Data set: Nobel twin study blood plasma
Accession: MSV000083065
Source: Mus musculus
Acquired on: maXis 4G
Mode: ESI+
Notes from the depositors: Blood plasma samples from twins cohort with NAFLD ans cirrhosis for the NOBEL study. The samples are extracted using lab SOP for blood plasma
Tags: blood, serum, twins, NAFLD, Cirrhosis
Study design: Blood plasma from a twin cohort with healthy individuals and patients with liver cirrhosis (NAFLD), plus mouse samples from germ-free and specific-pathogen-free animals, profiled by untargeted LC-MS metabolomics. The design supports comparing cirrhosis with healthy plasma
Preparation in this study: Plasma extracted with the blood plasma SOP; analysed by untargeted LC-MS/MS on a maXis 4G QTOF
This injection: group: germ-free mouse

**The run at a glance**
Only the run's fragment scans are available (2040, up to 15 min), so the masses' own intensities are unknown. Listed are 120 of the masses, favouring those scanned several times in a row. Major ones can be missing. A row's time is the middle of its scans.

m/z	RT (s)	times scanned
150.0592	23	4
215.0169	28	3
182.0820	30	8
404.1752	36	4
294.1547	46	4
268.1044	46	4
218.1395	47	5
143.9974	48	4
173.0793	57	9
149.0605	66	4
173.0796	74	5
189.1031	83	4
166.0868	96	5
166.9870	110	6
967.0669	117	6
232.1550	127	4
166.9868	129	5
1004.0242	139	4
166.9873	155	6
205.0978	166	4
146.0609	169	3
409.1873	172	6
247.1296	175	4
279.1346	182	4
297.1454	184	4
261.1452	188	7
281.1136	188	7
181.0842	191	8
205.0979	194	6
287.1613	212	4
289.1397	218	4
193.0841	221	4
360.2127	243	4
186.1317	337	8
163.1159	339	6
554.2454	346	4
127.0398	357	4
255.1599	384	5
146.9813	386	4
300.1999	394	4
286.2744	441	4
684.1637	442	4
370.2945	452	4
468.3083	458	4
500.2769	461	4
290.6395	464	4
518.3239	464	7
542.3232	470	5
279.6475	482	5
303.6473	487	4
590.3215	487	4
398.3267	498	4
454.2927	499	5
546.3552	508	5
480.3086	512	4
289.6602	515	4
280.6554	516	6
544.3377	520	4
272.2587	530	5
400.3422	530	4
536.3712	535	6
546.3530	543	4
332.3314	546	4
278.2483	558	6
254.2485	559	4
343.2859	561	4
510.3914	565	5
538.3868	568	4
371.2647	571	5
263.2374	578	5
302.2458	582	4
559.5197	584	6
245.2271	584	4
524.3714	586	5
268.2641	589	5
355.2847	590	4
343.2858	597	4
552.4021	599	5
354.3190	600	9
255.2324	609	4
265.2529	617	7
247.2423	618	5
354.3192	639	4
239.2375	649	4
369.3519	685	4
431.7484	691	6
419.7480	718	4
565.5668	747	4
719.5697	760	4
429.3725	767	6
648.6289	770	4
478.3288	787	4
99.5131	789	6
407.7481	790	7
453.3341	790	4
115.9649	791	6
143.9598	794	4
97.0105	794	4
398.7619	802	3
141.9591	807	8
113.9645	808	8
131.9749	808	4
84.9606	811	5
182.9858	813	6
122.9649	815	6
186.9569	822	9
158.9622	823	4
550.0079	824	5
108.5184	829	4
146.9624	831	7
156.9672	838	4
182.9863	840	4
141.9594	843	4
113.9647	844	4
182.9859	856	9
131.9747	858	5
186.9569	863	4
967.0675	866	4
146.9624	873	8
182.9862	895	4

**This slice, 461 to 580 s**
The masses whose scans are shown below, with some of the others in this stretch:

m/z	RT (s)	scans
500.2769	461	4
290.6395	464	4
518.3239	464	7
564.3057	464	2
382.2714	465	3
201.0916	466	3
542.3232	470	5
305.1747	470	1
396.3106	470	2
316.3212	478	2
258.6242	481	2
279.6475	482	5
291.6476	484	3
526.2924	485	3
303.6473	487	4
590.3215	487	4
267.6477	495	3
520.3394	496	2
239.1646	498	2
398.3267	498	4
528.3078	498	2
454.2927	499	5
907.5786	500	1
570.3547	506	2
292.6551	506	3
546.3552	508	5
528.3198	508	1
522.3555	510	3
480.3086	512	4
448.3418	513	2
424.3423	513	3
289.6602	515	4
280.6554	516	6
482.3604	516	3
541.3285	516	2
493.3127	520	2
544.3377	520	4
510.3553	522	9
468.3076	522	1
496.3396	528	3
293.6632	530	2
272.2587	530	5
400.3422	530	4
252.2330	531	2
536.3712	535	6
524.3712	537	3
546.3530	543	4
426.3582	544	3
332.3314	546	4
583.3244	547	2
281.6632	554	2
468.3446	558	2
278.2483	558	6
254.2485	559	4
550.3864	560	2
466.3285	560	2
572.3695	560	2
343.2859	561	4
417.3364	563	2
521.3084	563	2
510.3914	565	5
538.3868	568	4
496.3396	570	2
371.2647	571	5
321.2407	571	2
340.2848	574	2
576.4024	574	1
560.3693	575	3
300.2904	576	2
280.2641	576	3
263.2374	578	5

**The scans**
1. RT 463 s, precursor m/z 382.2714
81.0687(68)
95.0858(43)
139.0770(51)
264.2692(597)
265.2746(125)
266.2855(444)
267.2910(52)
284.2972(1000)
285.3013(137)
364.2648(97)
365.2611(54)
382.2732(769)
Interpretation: Lipid SPBP 18:0;O2 (C18H40NO5P, [M+H]+); chains and positions are not fixed.

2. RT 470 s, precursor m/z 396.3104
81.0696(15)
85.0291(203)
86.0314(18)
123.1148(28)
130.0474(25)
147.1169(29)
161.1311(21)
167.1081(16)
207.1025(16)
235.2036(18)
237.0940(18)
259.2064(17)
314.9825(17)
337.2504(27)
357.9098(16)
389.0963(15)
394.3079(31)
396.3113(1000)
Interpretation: The ion is C23H42NO4+.
Annotated peaks: m/z 81.0696 C6H9+ | m/z 85.0291 C4H5O2+ | m/z 147.1169 C11H15+ | m/z 167.1081 C10H15O2+ | m/z 207.1025 C12H15O3+ | m/z 396.3113 C23H42NO4+ (precursor)

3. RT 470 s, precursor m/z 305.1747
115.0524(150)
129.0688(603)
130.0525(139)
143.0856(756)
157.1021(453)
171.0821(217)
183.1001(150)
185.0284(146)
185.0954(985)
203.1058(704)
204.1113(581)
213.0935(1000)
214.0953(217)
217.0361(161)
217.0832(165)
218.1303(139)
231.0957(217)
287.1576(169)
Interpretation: Tentative composition C18H25O4+.

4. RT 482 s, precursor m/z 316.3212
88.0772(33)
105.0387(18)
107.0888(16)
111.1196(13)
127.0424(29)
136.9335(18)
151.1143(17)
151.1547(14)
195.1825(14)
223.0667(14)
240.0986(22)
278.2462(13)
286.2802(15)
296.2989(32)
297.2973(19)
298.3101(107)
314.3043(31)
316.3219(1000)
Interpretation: Tentative composition C19H42NO2+.

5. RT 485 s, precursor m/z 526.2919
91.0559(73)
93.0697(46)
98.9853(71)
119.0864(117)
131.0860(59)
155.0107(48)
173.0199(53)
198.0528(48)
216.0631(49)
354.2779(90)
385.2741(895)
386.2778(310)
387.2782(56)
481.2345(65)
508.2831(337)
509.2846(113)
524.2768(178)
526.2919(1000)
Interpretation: Level 3: LPE 22:6 | C27H44NO7P | [M+H]+. Double-bond position and branching are not determined.
Annotated peaks: m/z 93.0697 C7H9+ | m/z 98.9853 H4O4P+ | m/z 119.0864 C9H11+ | m/z 131.0860 C10H11+ | m/z 155.0107 C3H8O5P+ | m/z 508.2831 C27H43NO6P+ loss of H2O | m/z 526.2919 C27H45NO7P+ (precursor)

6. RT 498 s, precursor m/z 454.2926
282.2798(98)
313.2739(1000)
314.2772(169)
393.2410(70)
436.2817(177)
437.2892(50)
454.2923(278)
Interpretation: Fragments are those of a lysophosphatidylethanolamine. Mass fits LPE 16:0, C21H44NO7P, as [M+H]+. The spectrum gives chain length, not branching or attachment site.
Annotated peaks: m/z 282.2798 C18H36NO+ | m/z 393.2410 C19H38O6P+ loss of C2H7NO | m/z 454.2923 C21H45NO7P+ (precursor)

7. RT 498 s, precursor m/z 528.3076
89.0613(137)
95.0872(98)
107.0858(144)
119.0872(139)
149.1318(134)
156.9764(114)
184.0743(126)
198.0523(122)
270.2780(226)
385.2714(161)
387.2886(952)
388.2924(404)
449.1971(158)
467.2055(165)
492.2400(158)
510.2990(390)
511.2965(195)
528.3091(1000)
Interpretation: Tentative composition C27H47NO7P+.

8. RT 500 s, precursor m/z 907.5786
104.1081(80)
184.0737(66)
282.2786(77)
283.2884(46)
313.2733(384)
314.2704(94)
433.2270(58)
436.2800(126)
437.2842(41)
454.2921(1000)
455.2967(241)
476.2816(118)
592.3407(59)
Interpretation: Comes out with scan 6, and together they fit one molecule, C21H44NO7P, as [M+H]+ there and [2M+H]+ here. So this ion is probably C42H89N2O14P2+.
Annotated peaks: m/z 104.1081 C5H14NO+ | m/z 184.0737 C5H15NO4P+ | m/z 314.2704 C18H36NO3+ | m/z 592.3407 C25H56NO10P2+

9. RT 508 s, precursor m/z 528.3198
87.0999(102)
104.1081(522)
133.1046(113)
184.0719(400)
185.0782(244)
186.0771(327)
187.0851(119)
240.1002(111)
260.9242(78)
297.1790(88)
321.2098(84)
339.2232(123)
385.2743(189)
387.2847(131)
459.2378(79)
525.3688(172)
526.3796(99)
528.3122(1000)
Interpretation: Low-mass fragments fit 104.1081 C5H14NO+. Often a marker: 104.1081 (choline); isomers are possible.

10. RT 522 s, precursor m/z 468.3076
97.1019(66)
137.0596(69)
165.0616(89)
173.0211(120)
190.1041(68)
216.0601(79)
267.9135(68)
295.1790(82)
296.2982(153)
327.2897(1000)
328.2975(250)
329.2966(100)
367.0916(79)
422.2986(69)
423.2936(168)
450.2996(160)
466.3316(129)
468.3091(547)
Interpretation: [M+H]+ of LPE 17:0, C22H46NO7P (rule-based lipid annotation). Branching and the place of the chain on the backbone are not determined.
Annotated peaks: m/z 97.1019 C7H13+ | m/z 173.0211 C3H10O6P+ | m/z 450.2996 C22H45NO6P+ loss of H2O | m/z 468.3091 C22H47NO7P+ (precursor)

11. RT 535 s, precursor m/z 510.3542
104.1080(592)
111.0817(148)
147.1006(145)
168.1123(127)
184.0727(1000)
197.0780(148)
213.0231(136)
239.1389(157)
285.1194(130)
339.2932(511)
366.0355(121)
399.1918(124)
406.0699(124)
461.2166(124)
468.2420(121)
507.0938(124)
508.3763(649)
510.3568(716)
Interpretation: Tentative composition C25H53NO7P+.

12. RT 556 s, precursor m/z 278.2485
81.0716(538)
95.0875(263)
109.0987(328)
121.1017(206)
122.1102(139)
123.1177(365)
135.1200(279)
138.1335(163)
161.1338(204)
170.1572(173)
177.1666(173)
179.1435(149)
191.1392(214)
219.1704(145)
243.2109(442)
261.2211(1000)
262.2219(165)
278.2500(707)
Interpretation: Tentative composition C18H32NO+.

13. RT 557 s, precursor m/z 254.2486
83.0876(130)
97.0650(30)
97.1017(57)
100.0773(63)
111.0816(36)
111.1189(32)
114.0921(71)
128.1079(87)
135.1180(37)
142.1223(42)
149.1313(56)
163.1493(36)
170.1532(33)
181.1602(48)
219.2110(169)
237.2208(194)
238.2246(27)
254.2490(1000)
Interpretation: The ion is C16H32NO+. A better scan would help confirm this.

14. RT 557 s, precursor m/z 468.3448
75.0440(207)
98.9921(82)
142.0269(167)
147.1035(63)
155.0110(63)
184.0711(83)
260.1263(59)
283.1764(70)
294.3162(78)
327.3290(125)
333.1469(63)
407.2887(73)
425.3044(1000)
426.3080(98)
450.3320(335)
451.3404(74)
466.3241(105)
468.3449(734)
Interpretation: Losses from the precursor: C2H8NO4P to 327.3290. Low-mass fragments fit 75.0440 C3H7O2+.

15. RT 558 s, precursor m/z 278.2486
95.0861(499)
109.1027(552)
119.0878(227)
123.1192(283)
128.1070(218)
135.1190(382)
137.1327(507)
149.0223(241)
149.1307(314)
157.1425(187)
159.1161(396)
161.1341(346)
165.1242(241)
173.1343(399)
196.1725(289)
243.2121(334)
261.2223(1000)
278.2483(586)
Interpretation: Tentative composition C18H32NO+. Much of the strong signal is not assigned to this ion.

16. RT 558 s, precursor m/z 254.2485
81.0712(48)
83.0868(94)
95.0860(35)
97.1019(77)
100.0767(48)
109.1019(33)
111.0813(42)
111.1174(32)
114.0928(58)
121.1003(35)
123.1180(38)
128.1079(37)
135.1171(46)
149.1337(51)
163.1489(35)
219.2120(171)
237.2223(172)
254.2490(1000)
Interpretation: C16H32NO+; most likely C16H31NO as [M+H]+. No structure assigned.
Annotated peaks: m/z 81.0712 C6H9+ | m/z 83.0868 C6H11+ | m/z 95.0860 C7H11+ | m/z 97.1019 C7H13+ | m/z 100.0767 C5H10NO+ | m/z 109.1019 C8H13+ | m/z 111.0813 C7H11O+ | m/z 111.1174 C8H15+ | m/z 114.0928 C6H12NO+ | m/z 123.1180 C9H15+ | m/z 128.1079 C7H14NO+ | m/z 135.1171 C10H15+ | m/z 219.2120 C16H27+ loss of H2O + NH3 | m/z 237.2223 C16H29O+ loss of NH3 | m/z 254.2490 C16H32NO+ (precursor)

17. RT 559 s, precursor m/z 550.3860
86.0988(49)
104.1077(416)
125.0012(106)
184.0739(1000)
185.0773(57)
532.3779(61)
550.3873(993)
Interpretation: lysophosphatidylcholine; LPC 20:1; C28H56NO7P; [M+H]+.
Annotated peaks: m/z 104.1077 C5H14NO+ | m/z 125.0012 C2H6O4P+ | m/z 184.0739 C5H15NO4P+ | m/z 532.3779 C28H55NO6P+ loss of H2O | m/z 550.3873 C28H57NO7P+ (precursor)

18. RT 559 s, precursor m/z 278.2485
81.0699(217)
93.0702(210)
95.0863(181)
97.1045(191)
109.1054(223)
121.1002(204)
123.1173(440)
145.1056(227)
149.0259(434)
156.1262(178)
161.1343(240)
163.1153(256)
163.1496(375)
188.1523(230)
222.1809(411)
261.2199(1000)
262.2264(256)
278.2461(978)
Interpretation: Low-mass fragments fit 163.1496 C12H19+, 123.1173 C9H15+, 95.0863 C7H11+, 93.0702 C7H9+, 81.0699 C6H9+.

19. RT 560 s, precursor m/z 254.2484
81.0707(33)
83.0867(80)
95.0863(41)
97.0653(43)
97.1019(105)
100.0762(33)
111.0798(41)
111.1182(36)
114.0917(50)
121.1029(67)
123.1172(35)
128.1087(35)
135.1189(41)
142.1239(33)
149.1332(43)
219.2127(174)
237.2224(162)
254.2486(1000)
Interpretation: A weak lead: FA 16:1 amide, C16H31NO, [M+H]+.
Annotated peaks: m/z 81.0707 C6H9+ | m/z 83.0867 C6H11+ | m/z 95.0863 C7H11+ | m/z 97.0653 C6H9O+ | m/z 97.1019 C7H13+ | m/z 100.0762 C5H10NO+ | m/z 111.1182 C8H15+ | m/z 114.0917 C6H12NO+ | m/z 121.1029 C9H13+ | m/z 123.1172 C9H15+ | m/z 128.1087 C7H14NO+ | m/z 142.1239 C8H16NO+ | m/z 219.2127 C16H27+ loss of H2O + NH3 | m/z 237.2224 C16H29O+ loss of NH3 | m/z 254.2486 C16H32NO+ (precursor)

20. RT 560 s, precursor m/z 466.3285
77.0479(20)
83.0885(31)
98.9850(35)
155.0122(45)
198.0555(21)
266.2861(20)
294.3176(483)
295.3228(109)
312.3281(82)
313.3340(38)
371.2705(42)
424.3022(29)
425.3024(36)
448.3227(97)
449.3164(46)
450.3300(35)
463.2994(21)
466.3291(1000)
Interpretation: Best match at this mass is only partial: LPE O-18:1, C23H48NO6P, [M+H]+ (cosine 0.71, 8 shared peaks). Formula candidates: C23H49NO6P+, score 0.28.

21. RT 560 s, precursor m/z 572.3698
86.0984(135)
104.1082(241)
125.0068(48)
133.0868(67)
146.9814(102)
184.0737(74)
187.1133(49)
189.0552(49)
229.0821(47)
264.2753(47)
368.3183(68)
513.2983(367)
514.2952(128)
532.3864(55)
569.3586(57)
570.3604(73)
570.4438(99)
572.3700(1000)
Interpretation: Elutes with scan 17, and together they fit one molecule, C28H56NO7P, as [M+H]+ there and [M+Na]+ here. A weak lead: LPC 20:1, C28H56NO7P, [M+Na]+.
Annotated peaks: m/z 104.1082 C5H14NO+ | m/z 187.1133 C13H15O+ | m/z 189.0552 C11H9O3+ | m/z 368.3183 C22H42NO3+ | m/z 513.2983 C25H47NaO7P+ loss of C3H9N | m/z 514.2952 C24H46NNaO7P+ loss of C4H10 | m/z 572.3700 C28H56NNaO7P+ (precursor)

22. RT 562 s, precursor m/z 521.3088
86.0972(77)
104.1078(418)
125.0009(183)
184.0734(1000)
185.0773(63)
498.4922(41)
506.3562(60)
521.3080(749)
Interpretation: Low-mass fragments fit 104.1078 C5H14NO+, 86.0972 C5H12N+. Often a marker: 104.1078 (choline); isomers are possible.

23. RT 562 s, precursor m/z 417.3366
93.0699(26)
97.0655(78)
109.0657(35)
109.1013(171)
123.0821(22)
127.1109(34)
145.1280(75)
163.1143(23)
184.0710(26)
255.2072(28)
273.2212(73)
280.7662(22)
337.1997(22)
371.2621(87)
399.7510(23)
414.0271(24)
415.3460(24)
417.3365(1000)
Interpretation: The ion is C27H45O3+.

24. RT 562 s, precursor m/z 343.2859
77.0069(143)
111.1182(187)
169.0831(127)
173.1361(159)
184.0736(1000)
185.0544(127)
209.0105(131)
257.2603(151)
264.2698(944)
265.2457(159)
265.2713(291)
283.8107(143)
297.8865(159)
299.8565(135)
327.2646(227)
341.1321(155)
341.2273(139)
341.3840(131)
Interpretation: Low-mass fragments fit 111.1182 C8H15+.

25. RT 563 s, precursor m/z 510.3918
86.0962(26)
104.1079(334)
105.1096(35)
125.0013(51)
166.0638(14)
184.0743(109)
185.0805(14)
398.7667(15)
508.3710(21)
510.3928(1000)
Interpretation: A weak lead: LPC O-18:0, C26H56NO6P, [M+H]+. A better scan would help confirm this.
Annotated peaks: m/z 86.0962 C5H12N+ | m/z 104.1079 C5H14NO+ | m/z 125.0013 C2H6O4P+ | m/z 166.0638 C5H13NO3P+ | m/z 184.0743 C5H15NO4P+ | m/z 510.3928 C26H57NO6P+ (precursor)

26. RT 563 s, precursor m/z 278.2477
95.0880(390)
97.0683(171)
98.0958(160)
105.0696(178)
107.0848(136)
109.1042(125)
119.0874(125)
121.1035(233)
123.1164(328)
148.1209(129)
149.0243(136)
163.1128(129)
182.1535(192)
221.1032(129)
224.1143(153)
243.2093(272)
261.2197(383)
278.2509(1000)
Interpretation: Tentative composition C18H32NO+. Much of the strong signal is not assigned to this ion.

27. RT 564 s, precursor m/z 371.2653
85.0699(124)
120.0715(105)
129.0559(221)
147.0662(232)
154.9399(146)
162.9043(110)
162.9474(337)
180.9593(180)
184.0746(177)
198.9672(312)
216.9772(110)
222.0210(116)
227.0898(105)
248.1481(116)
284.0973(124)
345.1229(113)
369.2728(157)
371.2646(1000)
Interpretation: Low-mass fragments fit 129.0559 C6H9O3+.

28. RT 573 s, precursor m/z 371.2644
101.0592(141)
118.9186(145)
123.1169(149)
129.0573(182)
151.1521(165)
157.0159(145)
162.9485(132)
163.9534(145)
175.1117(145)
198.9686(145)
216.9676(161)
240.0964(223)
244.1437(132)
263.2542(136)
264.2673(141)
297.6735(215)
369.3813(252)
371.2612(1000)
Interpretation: Low-mass fragments fit 123.1169 C9H15+.

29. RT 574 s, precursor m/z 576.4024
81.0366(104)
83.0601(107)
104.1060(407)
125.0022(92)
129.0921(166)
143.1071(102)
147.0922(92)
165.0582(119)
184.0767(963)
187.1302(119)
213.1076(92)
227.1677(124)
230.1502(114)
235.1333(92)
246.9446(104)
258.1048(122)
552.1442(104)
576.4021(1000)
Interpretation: Low-mass fragments fit 147.0922 C9H11N2+, 129.0921 C7H13O2+.

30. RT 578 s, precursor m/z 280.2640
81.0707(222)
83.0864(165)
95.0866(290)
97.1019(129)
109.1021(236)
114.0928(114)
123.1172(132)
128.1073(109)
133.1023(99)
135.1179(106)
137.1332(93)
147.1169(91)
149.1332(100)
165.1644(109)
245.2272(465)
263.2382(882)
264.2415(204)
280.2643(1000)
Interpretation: The ion is C18H34NO+.
Annotated peaks: m/z 81.0707 C6H9+ | m/z 83.0864 C6H11+ | m/z 95.0866 C7H11+ | m/z 97.1019 C7H13+ | m/z 109.1021 C8H13+ | m/z 114.0928 C6H12NO+ | m/z 123.1172 C9H15+ | m/z 128.1073 C7H14NO+ | m/z 133.1023 C10H13+ | m/z 135.1179 C10H15+ | m/z 137.1332 C10H17+ | m/z 147.1169 C11H15+ | m/z 149.1332 C11H17+ | m/z 165.1644 C12H21+ | m/z 245.2272 C18H29+ loss of H2O + NH3 | m/z 263.2382 C18H31O+ loss of NH3 | m/z 280.2643 C18H34NO+ (precursor)

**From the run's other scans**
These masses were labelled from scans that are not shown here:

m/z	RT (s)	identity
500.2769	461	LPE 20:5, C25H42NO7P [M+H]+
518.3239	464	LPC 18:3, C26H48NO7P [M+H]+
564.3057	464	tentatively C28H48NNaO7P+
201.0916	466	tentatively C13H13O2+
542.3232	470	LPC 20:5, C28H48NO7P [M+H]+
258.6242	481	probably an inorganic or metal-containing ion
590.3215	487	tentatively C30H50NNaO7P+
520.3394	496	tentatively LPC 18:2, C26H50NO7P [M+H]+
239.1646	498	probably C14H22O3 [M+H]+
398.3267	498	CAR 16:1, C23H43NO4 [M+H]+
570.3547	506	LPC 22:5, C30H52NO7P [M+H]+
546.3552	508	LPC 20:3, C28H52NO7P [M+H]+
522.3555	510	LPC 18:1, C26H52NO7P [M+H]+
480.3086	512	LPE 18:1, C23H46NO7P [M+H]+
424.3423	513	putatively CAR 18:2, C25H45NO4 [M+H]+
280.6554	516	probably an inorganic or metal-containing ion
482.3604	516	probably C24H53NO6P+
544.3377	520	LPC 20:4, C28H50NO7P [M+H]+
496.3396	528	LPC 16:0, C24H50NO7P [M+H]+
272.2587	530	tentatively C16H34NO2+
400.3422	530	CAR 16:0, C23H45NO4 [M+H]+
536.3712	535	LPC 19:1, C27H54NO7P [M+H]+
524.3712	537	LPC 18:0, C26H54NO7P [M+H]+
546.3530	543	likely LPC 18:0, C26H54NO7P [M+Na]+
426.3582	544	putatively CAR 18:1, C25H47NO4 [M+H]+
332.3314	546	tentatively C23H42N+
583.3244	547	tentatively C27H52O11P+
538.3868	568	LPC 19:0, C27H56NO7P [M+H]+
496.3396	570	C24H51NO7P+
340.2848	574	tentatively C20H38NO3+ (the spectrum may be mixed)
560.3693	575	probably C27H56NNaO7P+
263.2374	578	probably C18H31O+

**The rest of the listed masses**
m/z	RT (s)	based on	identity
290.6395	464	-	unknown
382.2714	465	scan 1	likely SPBP 18:0;O2, C18H40NO5P [M+H]+
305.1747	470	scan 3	tentatively C18H25O4+
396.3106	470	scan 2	C23H42NO4+
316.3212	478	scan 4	tentatively C19H42NO2+
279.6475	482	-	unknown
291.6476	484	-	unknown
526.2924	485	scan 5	LPE 22:6, C27H44NO7P [M+H]+
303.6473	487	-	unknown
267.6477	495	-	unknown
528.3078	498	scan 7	tentatively C27H47NO7P+
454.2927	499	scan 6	LPE 16:0, C21H44NO7P [M+H]+
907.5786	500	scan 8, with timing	probably [2M+H]+ of the molecule that gives 454.2927 (LPE 16:0)
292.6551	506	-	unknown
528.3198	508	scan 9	unknown
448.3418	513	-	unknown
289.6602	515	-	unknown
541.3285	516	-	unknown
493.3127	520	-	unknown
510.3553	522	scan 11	tentatively C25H53NO7P+
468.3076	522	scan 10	LPE 17:0, C22H46NO7P [M+H]+
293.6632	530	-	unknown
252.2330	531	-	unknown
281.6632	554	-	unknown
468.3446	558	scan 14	unknown
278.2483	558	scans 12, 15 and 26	tentatively C18H32NO+
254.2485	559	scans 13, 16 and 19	tentatively FA 16:1 amide, C16H31NO [M+H]+
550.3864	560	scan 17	LPC 20:1, C28H56NO7P [M+H]+
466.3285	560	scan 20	unknown
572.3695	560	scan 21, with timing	probably [M+Na]+ of the molecule that gives 550.3864 (LPC 20:1)
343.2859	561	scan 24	unknown
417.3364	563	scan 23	probably C27H45O3+
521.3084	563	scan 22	unknown
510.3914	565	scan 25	tentatively LPC O-18:0, C26H56NO6P [M+H]+
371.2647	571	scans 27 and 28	unknown
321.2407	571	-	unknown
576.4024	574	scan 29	unknown
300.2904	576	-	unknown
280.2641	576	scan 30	C18H34NO+

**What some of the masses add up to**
- At 499 s, 2 masses probably come from one molecule, LPE 16:0 (C21H44NO7P): 454.2927 [M+H]+ and 907.5786 [2M+H]+.
- At 560 s, 2 masses probably come from one molecule, LPC 20:1 (C28H56NO7P): 550.3864 [M+H]+ and 572.3695 [M+Na]+.